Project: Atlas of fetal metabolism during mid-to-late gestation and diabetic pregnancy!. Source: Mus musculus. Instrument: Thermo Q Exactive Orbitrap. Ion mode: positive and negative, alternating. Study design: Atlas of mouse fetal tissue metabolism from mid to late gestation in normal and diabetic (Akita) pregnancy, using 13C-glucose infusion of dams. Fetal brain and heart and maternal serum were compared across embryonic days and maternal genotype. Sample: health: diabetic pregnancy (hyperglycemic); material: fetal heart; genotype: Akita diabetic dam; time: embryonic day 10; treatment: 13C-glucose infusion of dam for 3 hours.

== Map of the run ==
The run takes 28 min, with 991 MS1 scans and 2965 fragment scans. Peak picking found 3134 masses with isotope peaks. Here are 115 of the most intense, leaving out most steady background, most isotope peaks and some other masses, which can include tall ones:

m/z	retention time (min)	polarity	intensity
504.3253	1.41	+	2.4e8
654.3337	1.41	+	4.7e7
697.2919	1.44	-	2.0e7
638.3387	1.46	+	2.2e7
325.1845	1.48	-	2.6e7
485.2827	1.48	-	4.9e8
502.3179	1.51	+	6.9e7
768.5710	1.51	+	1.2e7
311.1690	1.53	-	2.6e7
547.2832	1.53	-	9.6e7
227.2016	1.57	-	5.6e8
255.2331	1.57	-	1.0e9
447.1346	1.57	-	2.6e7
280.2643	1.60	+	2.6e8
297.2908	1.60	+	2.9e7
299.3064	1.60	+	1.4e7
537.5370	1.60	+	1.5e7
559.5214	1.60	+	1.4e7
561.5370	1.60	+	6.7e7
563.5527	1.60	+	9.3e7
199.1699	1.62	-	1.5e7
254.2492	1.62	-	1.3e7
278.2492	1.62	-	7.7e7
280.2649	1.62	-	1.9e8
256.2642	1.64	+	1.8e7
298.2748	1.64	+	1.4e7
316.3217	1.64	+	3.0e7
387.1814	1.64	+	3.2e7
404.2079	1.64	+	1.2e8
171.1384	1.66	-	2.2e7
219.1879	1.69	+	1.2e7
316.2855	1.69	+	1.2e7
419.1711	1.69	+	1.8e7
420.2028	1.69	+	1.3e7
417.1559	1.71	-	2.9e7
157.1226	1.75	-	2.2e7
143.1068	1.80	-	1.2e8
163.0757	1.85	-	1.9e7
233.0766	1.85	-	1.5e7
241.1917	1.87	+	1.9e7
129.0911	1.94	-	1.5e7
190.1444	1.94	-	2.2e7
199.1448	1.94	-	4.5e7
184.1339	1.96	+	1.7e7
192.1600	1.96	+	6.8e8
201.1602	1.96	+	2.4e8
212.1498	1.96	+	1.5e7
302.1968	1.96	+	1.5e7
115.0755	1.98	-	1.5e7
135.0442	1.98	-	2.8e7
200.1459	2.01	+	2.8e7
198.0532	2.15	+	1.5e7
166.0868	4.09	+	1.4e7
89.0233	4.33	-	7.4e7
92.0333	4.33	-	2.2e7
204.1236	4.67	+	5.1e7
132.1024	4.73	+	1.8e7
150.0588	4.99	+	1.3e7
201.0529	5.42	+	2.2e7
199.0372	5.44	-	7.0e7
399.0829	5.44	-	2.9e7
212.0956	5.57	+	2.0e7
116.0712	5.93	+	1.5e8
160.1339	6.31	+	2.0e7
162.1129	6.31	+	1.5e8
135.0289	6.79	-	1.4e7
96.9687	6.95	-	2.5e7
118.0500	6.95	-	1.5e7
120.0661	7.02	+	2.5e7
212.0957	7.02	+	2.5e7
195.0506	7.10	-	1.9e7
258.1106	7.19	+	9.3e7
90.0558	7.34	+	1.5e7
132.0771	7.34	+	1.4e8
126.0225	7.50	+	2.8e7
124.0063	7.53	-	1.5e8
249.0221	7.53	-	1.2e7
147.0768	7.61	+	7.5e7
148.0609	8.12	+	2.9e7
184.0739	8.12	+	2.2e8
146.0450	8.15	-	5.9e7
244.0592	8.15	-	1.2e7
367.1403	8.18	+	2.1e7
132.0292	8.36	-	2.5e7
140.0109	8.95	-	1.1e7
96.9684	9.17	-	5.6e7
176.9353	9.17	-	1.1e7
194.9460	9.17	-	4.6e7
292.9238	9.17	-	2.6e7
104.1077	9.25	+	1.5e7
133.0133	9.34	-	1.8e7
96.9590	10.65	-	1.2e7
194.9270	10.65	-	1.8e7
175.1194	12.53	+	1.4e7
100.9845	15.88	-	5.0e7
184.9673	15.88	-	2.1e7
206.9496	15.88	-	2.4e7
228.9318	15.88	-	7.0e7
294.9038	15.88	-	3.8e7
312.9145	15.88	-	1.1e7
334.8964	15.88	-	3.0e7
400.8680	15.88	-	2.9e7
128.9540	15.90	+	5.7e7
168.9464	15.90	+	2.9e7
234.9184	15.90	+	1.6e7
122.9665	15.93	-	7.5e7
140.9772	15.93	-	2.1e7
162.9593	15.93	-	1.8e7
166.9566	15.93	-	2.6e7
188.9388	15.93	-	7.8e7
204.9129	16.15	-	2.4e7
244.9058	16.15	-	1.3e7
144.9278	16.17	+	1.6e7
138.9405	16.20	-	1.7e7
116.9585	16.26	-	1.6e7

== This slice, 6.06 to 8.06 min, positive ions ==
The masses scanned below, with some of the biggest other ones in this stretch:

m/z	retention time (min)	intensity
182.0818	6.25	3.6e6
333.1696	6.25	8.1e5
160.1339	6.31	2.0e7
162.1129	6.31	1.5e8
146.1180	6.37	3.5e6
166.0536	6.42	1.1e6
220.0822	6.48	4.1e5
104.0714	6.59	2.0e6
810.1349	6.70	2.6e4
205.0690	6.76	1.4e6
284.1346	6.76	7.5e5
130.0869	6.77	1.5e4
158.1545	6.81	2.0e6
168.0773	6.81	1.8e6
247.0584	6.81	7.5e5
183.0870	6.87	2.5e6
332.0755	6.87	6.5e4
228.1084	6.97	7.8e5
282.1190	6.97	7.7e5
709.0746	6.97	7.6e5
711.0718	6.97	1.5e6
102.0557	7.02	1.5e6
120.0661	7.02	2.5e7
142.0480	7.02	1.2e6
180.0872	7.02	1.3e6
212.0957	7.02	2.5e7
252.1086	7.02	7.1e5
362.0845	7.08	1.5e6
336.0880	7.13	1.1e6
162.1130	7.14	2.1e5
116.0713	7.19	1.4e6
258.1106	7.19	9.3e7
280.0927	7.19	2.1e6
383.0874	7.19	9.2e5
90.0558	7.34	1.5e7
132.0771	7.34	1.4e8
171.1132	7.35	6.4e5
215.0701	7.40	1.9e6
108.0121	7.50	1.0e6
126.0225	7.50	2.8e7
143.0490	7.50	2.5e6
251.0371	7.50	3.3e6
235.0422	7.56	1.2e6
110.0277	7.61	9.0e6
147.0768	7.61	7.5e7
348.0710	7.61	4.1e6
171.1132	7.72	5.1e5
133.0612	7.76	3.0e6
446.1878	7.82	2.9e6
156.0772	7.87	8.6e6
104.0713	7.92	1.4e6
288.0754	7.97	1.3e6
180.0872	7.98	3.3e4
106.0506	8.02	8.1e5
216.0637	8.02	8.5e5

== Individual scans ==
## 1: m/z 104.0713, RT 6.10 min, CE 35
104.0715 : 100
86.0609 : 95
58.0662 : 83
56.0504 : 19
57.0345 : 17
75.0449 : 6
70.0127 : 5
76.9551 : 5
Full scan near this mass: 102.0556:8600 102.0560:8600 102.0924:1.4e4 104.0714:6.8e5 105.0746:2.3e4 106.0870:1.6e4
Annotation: Ion formula C4H10NO2+; adduct and structure open. Estimated probability 1.00.

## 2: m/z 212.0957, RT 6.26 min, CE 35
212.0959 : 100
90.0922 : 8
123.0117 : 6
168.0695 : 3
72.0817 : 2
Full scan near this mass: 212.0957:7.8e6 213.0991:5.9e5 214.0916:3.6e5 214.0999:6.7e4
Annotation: Ion formula C7H18NO4S+; adduct and structure open. Estimated probability 1.00. Likely class: Organic sulfonic acids and derivatives.

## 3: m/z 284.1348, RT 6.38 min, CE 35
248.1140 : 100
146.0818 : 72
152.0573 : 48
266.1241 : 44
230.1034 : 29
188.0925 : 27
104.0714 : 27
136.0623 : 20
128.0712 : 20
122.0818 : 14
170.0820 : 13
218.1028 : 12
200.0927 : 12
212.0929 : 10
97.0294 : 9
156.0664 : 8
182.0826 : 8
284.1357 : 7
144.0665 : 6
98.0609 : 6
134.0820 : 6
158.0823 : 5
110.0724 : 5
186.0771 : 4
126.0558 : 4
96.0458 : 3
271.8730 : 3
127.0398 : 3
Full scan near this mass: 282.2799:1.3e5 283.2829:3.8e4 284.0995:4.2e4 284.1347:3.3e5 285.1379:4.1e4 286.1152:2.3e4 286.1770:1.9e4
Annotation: Likely O=CC(NCC(O)C(O)CO)C(O)C(O)C(O)CO or a close isomer (C10H21NO8, [M+H]+). Estimated probability 0.81.
Chance of each structure for C10H21NO8 [M+H]+: O=CC(NCC(O)C(O)CO)C(O)C(O)C(O)CO, p=0.13; O=C(CNC(CO)(CO)CO)C(O)C(O)C(O)CO (in silico), p=0.06; something else, p=0.81

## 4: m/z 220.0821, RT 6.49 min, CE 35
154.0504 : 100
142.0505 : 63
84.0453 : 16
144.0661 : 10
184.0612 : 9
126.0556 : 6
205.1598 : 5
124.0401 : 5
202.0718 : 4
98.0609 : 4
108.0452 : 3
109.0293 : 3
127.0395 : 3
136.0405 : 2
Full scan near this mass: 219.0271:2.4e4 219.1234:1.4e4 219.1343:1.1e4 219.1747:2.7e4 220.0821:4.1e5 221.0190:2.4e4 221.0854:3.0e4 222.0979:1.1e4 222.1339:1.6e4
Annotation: Ion formula C8H14NO6+; adduct and structure open. Estimated probability 1.00.
Chance of each structure: O=C(CO)NC1C(O)OC(CO)C(O)C1O as [M+H-H2O]+, p=0.18; CC(=O)NC1C(=O)OC(CO)C(O)C1O as [M+H]+, p=0.14; N-glycolyl-mannosamine, O=CC(NC(=O)CO)C(O)C(O)C(O)CO as [M+H-H2O]+, p=0.06; something else, p=0.62

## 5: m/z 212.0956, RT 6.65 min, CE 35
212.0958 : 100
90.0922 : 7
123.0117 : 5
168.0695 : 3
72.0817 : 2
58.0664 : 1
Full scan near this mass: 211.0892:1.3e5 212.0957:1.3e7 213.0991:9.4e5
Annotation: Ion formula C7H18NO4S+; adduct and structure open. Estimated probability 1.00.

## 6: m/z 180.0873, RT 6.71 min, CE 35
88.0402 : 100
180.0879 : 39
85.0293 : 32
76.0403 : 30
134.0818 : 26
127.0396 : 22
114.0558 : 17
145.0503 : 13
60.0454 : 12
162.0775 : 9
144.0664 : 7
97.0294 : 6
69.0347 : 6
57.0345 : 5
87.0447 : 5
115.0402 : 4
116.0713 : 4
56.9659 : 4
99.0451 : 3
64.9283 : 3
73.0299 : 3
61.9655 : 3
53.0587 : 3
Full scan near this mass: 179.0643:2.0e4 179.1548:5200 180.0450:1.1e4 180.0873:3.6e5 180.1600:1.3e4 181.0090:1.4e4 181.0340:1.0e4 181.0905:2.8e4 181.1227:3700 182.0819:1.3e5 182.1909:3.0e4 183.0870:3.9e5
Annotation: C6H14NO5+; most likely C6H13NO5 as [M+H]+. No structure assigned. Estimated probability 0.99.
Chance of each structure for C6H13NO5 [M+H]+: 2-(2,3,4-trihydroxybutylamino)acetic acid, O=C(O)CNCC(O)C(O)CO, p=0.42; Tricine, O=C(O)CNC(CO)(CO)CO, p=0.22; 2-amino-3-(2,3-dihydroxypropoxy)propanoic acid, NC(COCC(O)CO)C(=O)O, p=0.05; something else, p=0.31

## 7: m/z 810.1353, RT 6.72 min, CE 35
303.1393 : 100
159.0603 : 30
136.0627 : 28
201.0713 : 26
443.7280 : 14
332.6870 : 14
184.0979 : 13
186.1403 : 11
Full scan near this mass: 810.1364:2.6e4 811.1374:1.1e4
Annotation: [M+H]+ of C23H38N7O17P3S, probably Acetyl-CoA, CC(=O)SCCNC(=O)CCNC(=O)C(O)C(C)(C)COP(=O)(O)OP(=O)(O)OCC1OC(n2cnc3c(N)ncnc32)C(O)C1OP(=O)(O)O. Estimated probability 0.80.
Chance of each structure for C23H38N7O17P3S [M+H]+: Acetyl-CoA, CC(=O)SCCNC(=O)CCNC(=O)C(O)C(C)(C)COP(=O)(O)OP(=O)(O)OCC1OC(n2cnc3c(N)ncnc32)C(O)C1OP(=O)(O)O, p=0.80; something else, p=0.20

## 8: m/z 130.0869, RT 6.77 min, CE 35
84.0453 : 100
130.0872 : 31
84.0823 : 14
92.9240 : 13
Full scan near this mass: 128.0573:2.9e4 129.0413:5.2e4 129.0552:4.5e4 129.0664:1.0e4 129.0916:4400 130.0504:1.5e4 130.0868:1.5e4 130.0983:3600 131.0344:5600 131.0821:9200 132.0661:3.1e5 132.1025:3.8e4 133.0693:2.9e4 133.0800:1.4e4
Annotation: Ion formula C6H12NO2+; adduct and structure open. Estimated probability 0.99.

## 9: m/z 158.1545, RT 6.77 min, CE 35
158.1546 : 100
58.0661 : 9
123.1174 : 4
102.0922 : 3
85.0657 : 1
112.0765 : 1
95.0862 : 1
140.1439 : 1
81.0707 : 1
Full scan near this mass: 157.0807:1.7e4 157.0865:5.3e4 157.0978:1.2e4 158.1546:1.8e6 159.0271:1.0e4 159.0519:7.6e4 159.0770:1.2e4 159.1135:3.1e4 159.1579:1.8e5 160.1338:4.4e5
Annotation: [M+H]+ of C9H19NO, probably 2,2,6,6-Tetramethyl-4-piperidinol, CC1(C)CC(O)CC(C)(C)N1. Estimated probability 0.76.
Chance of each structure for C9H19NO [M+H]+: 2,2,6,6-Tetramethyl-4-piperidinol, CC1(C)CC(O)CC(C)(C)N1, p=0.76; something else, p=0.24

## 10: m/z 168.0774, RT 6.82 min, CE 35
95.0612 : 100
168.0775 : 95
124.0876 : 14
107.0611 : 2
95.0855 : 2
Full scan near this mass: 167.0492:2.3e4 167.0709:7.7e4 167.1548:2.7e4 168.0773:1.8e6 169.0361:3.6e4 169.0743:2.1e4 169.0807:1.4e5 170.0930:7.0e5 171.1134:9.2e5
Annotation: [M+H]+ of C7H9N3O2, probably Spinacine, O=C(O)C1Cc2[nH]cnc2CN1. Estimated probability 0.86.
Chance of each structure for C7H9N3O2 [M+H]+: Spinacine, O=C(O)C1Cc2[nH]cnc2CN1, p=0.86; something else, p=0.14

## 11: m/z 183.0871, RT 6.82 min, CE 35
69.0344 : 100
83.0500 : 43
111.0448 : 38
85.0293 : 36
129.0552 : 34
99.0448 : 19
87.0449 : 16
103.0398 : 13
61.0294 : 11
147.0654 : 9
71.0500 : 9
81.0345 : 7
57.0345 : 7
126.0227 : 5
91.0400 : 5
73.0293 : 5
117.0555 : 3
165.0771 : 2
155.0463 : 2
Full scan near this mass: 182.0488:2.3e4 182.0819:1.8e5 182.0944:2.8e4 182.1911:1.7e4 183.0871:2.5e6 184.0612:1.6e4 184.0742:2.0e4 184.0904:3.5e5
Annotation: [M+H]+ of C6H14O6. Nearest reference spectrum Mannitol, OCC(O)C(O)C(O)C(O)CO; the fit is partial, so an isomer is as likely.

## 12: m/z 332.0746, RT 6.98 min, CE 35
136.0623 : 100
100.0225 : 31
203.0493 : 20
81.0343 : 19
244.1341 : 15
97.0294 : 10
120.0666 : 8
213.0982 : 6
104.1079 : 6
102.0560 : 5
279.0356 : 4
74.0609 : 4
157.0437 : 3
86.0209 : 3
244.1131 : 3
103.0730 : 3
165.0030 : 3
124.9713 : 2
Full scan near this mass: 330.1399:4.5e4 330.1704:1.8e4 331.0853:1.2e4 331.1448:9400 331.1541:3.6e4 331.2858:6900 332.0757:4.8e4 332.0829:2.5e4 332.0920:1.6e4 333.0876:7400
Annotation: Tentatively Deoxyadenosine monophosphate, Nc1ncnc2c1ncn2C1CC(O)C(COP(=O)(O)O)O1 (C10H14N5O6P, [M+H]+). Estimated probability 0.63.
Chance of each structure for C10H14N5O6P [M+H]+: Deoxyadenosine monophosphate, Nc1ncnc2c1ncn2C1CC(O)C(COP(=O)(O)O)O1, p=0.63; Nc1ncc2ncn(C3CC(O)C(COP(=O)(O)O)O3)c2n1, p=0.03; something else, p=0.34

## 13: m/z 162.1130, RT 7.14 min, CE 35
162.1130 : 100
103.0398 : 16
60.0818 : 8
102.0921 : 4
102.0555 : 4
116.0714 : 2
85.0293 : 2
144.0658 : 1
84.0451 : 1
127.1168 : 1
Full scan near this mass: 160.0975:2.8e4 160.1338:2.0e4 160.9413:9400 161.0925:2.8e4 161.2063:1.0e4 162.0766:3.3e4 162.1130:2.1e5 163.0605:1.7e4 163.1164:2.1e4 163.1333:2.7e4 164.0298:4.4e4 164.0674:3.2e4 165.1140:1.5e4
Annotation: Ion formula C7H16NO3+; adduct and structure open. Estimated probability 1.00.

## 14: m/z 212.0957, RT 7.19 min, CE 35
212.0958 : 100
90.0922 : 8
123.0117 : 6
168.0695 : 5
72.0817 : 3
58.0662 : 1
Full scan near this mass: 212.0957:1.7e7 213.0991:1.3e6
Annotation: Ion formula C7H18NO4S+; adduct and structure open. Estimated probability 1.00.

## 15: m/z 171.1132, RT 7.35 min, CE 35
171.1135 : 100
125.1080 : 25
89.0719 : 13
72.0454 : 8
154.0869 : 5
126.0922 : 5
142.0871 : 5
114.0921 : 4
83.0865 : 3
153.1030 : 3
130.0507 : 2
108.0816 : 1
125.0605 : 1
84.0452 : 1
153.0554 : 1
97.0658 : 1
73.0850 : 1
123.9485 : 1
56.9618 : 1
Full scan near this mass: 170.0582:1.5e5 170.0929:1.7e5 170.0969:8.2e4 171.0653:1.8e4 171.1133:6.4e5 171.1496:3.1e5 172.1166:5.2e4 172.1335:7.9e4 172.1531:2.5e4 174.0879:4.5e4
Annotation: Ion formula C8H15N2O2+; adduct and structure open. Estimated probability 0.99.

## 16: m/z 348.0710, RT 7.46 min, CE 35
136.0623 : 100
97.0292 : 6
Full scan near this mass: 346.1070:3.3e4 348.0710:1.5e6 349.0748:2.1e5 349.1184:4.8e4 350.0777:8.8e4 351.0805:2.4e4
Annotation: Ion formula C10H15N5O7P+; adduct and structure open. Estimated probability 0.98. Likely class: Purine nucleotides.

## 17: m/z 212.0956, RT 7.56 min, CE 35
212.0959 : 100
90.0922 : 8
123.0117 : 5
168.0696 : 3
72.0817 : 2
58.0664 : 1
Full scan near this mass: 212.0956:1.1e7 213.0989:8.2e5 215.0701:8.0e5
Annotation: Ion formula C7H18NO4S+; adduct and structure open. Estimated probability 1.00.

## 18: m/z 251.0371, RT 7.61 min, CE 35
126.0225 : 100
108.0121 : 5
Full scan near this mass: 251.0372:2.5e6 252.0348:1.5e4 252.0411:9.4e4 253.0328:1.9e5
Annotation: Ion formula C4H15N2O6S2+; adduct and structure open. Estimated probability 0.94.

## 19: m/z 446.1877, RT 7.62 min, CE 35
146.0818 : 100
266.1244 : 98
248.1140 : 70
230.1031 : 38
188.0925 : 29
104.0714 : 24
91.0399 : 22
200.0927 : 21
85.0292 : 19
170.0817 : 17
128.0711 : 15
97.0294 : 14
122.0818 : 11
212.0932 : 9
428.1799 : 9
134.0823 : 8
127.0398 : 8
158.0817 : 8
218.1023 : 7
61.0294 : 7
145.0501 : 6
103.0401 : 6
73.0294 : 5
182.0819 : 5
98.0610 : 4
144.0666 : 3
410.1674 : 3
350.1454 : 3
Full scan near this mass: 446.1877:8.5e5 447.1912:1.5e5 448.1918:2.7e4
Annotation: Ion formula C16H32NO13+; adduct and structure open. Estimated probability 1.00.

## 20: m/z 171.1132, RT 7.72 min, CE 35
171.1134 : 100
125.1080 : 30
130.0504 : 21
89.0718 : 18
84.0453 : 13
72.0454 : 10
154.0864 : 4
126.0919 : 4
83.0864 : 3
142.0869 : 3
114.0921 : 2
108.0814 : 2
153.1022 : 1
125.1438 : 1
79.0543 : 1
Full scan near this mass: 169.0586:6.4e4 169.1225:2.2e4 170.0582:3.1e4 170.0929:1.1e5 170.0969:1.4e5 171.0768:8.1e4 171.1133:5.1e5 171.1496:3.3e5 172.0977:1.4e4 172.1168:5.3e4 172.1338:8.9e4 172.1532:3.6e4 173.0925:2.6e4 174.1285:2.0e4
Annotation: Ion formula C8H15N2O2+; adduct and structure open. Estimated probability 0.99.
Chance of each structure for C8H14N2O2 [M+H]+: 1,5-diazecane-2,6-dione, O=C1CCCCNC(=O)CCN1, p=0.10; something else, p=0.90

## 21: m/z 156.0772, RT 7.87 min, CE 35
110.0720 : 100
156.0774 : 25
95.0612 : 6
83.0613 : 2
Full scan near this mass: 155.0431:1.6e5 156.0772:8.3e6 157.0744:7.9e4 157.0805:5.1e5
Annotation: [M+H]+ of C6H9N3O2: histidine, NC(Cc1c[nH]cn1)C(=O)O. Estimated probability 0.91.
Chance of each structure for C6H9N3O2 [M+H]+: histidine, NC(Cc1c[nH]cn1)C(=O)O, p=0.91; something else, p=0.09

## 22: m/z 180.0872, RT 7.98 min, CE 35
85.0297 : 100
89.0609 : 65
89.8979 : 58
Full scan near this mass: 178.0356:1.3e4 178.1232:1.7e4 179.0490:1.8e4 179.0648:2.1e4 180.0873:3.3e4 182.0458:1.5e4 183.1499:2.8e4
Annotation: Ion formula C6H14NO5+; adduct and structure open. Estimated probability 0.97.

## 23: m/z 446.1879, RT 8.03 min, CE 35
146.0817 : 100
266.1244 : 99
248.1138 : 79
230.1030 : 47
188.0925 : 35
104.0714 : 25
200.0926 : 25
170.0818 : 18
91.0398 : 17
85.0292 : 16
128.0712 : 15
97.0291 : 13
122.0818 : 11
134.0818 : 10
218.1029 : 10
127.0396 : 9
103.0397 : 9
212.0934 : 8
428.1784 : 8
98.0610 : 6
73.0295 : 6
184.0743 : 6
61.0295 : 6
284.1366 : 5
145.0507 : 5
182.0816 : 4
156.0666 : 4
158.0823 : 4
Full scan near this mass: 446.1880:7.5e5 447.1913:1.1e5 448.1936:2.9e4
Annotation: Ion formula C16H32NO13+; adduct and structure open. Estimated probability 1.00.

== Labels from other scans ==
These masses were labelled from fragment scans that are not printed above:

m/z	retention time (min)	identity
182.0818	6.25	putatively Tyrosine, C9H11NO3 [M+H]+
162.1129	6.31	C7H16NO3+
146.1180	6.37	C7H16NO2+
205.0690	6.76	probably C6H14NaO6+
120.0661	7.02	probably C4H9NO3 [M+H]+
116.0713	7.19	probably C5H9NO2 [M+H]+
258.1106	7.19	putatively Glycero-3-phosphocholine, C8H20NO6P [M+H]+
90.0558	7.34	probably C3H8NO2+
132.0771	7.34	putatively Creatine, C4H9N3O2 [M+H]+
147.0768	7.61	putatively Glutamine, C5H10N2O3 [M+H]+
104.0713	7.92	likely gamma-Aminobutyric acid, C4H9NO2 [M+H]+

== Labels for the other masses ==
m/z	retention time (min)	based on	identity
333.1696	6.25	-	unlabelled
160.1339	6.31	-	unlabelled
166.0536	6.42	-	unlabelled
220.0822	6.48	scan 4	C8H14NO6+
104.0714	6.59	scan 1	C4H10NO2+
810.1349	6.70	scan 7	likely Acetyl-CoA, C23H38N7O17P3S [M+H]+
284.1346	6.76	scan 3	likely O=CC(NCC(O)C(O)CO)C(O)C(O)C(O)CO or an isomer, C10H21NO8 [M+H]+
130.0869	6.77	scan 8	C6H12NO2+
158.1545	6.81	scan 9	likely 2,2,6,6-Tetramethyl-4-piperidinol, C9H19NO [M+H]+, usually a lab contaminant
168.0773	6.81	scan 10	likely Spinacine, C7H9N3O2 [M+H]+
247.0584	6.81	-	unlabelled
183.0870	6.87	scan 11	tentatively Mannitol or an isomer, C6H14O6 [M+H]+
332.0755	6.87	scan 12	tentatively Deoxyadenosine monophosphate, C10H14N5O6P [M+H]+
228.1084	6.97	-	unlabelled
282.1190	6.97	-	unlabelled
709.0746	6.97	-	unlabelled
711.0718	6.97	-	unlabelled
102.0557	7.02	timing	probably [M+H-H2O]+ of the molecule that gives 120.0661 (C4H9NO3)
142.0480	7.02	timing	probably [M+Na]+ of the molecule that gives 120.0661 (C4H9NO3)
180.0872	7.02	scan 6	probably C6H13NO5 [M+H]+
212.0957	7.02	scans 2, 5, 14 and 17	C7H18NO4S+
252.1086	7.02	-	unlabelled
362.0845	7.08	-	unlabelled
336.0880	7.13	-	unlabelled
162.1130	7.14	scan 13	C7H16NO3+
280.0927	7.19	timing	probably [M+Na]+ of the molecule that gives 258.1106 (putatively Glycero-3-phosphocholine)
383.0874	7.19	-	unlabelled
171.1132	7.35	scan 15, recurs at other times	C8H15N2O2+ (perhaps background, or a peak's tail)
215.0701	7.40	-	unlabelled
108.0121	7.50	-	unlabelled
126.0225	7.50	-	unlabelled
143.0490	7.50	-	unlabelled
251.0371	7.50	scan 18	C4H15N2O6S2+
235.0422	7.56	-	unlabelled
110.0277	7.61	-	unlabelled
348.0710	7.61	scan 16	C10H15N5O7P+
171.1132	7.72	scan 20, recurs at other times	C8H15N2O2+ (perhaps background, or a peak's tail)
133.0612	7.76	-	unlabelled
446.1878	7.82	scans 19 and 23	C16H32NO13+
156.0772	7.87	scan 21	histidine, C6H9N3O2 [M+H]+
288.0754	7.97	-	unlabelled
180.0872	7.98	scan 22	C6H14NO5+
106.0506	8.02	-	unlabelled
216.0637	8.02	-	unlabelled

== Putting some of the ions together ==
- At 7.02 min, 3 masses probably come from one molecule, C4H9NO3: 120.0661 [M+H]+, 142.0480 [M+Na]+ and 102.0557 [M+H-H2O]+.
- At 7.19 min, 2 masses probably come from one molecule, putatively Glycero-3-phosphocholine (C8H20NO6P): 258.1106 [M+H]+ and 280.0927 [M+Na]+.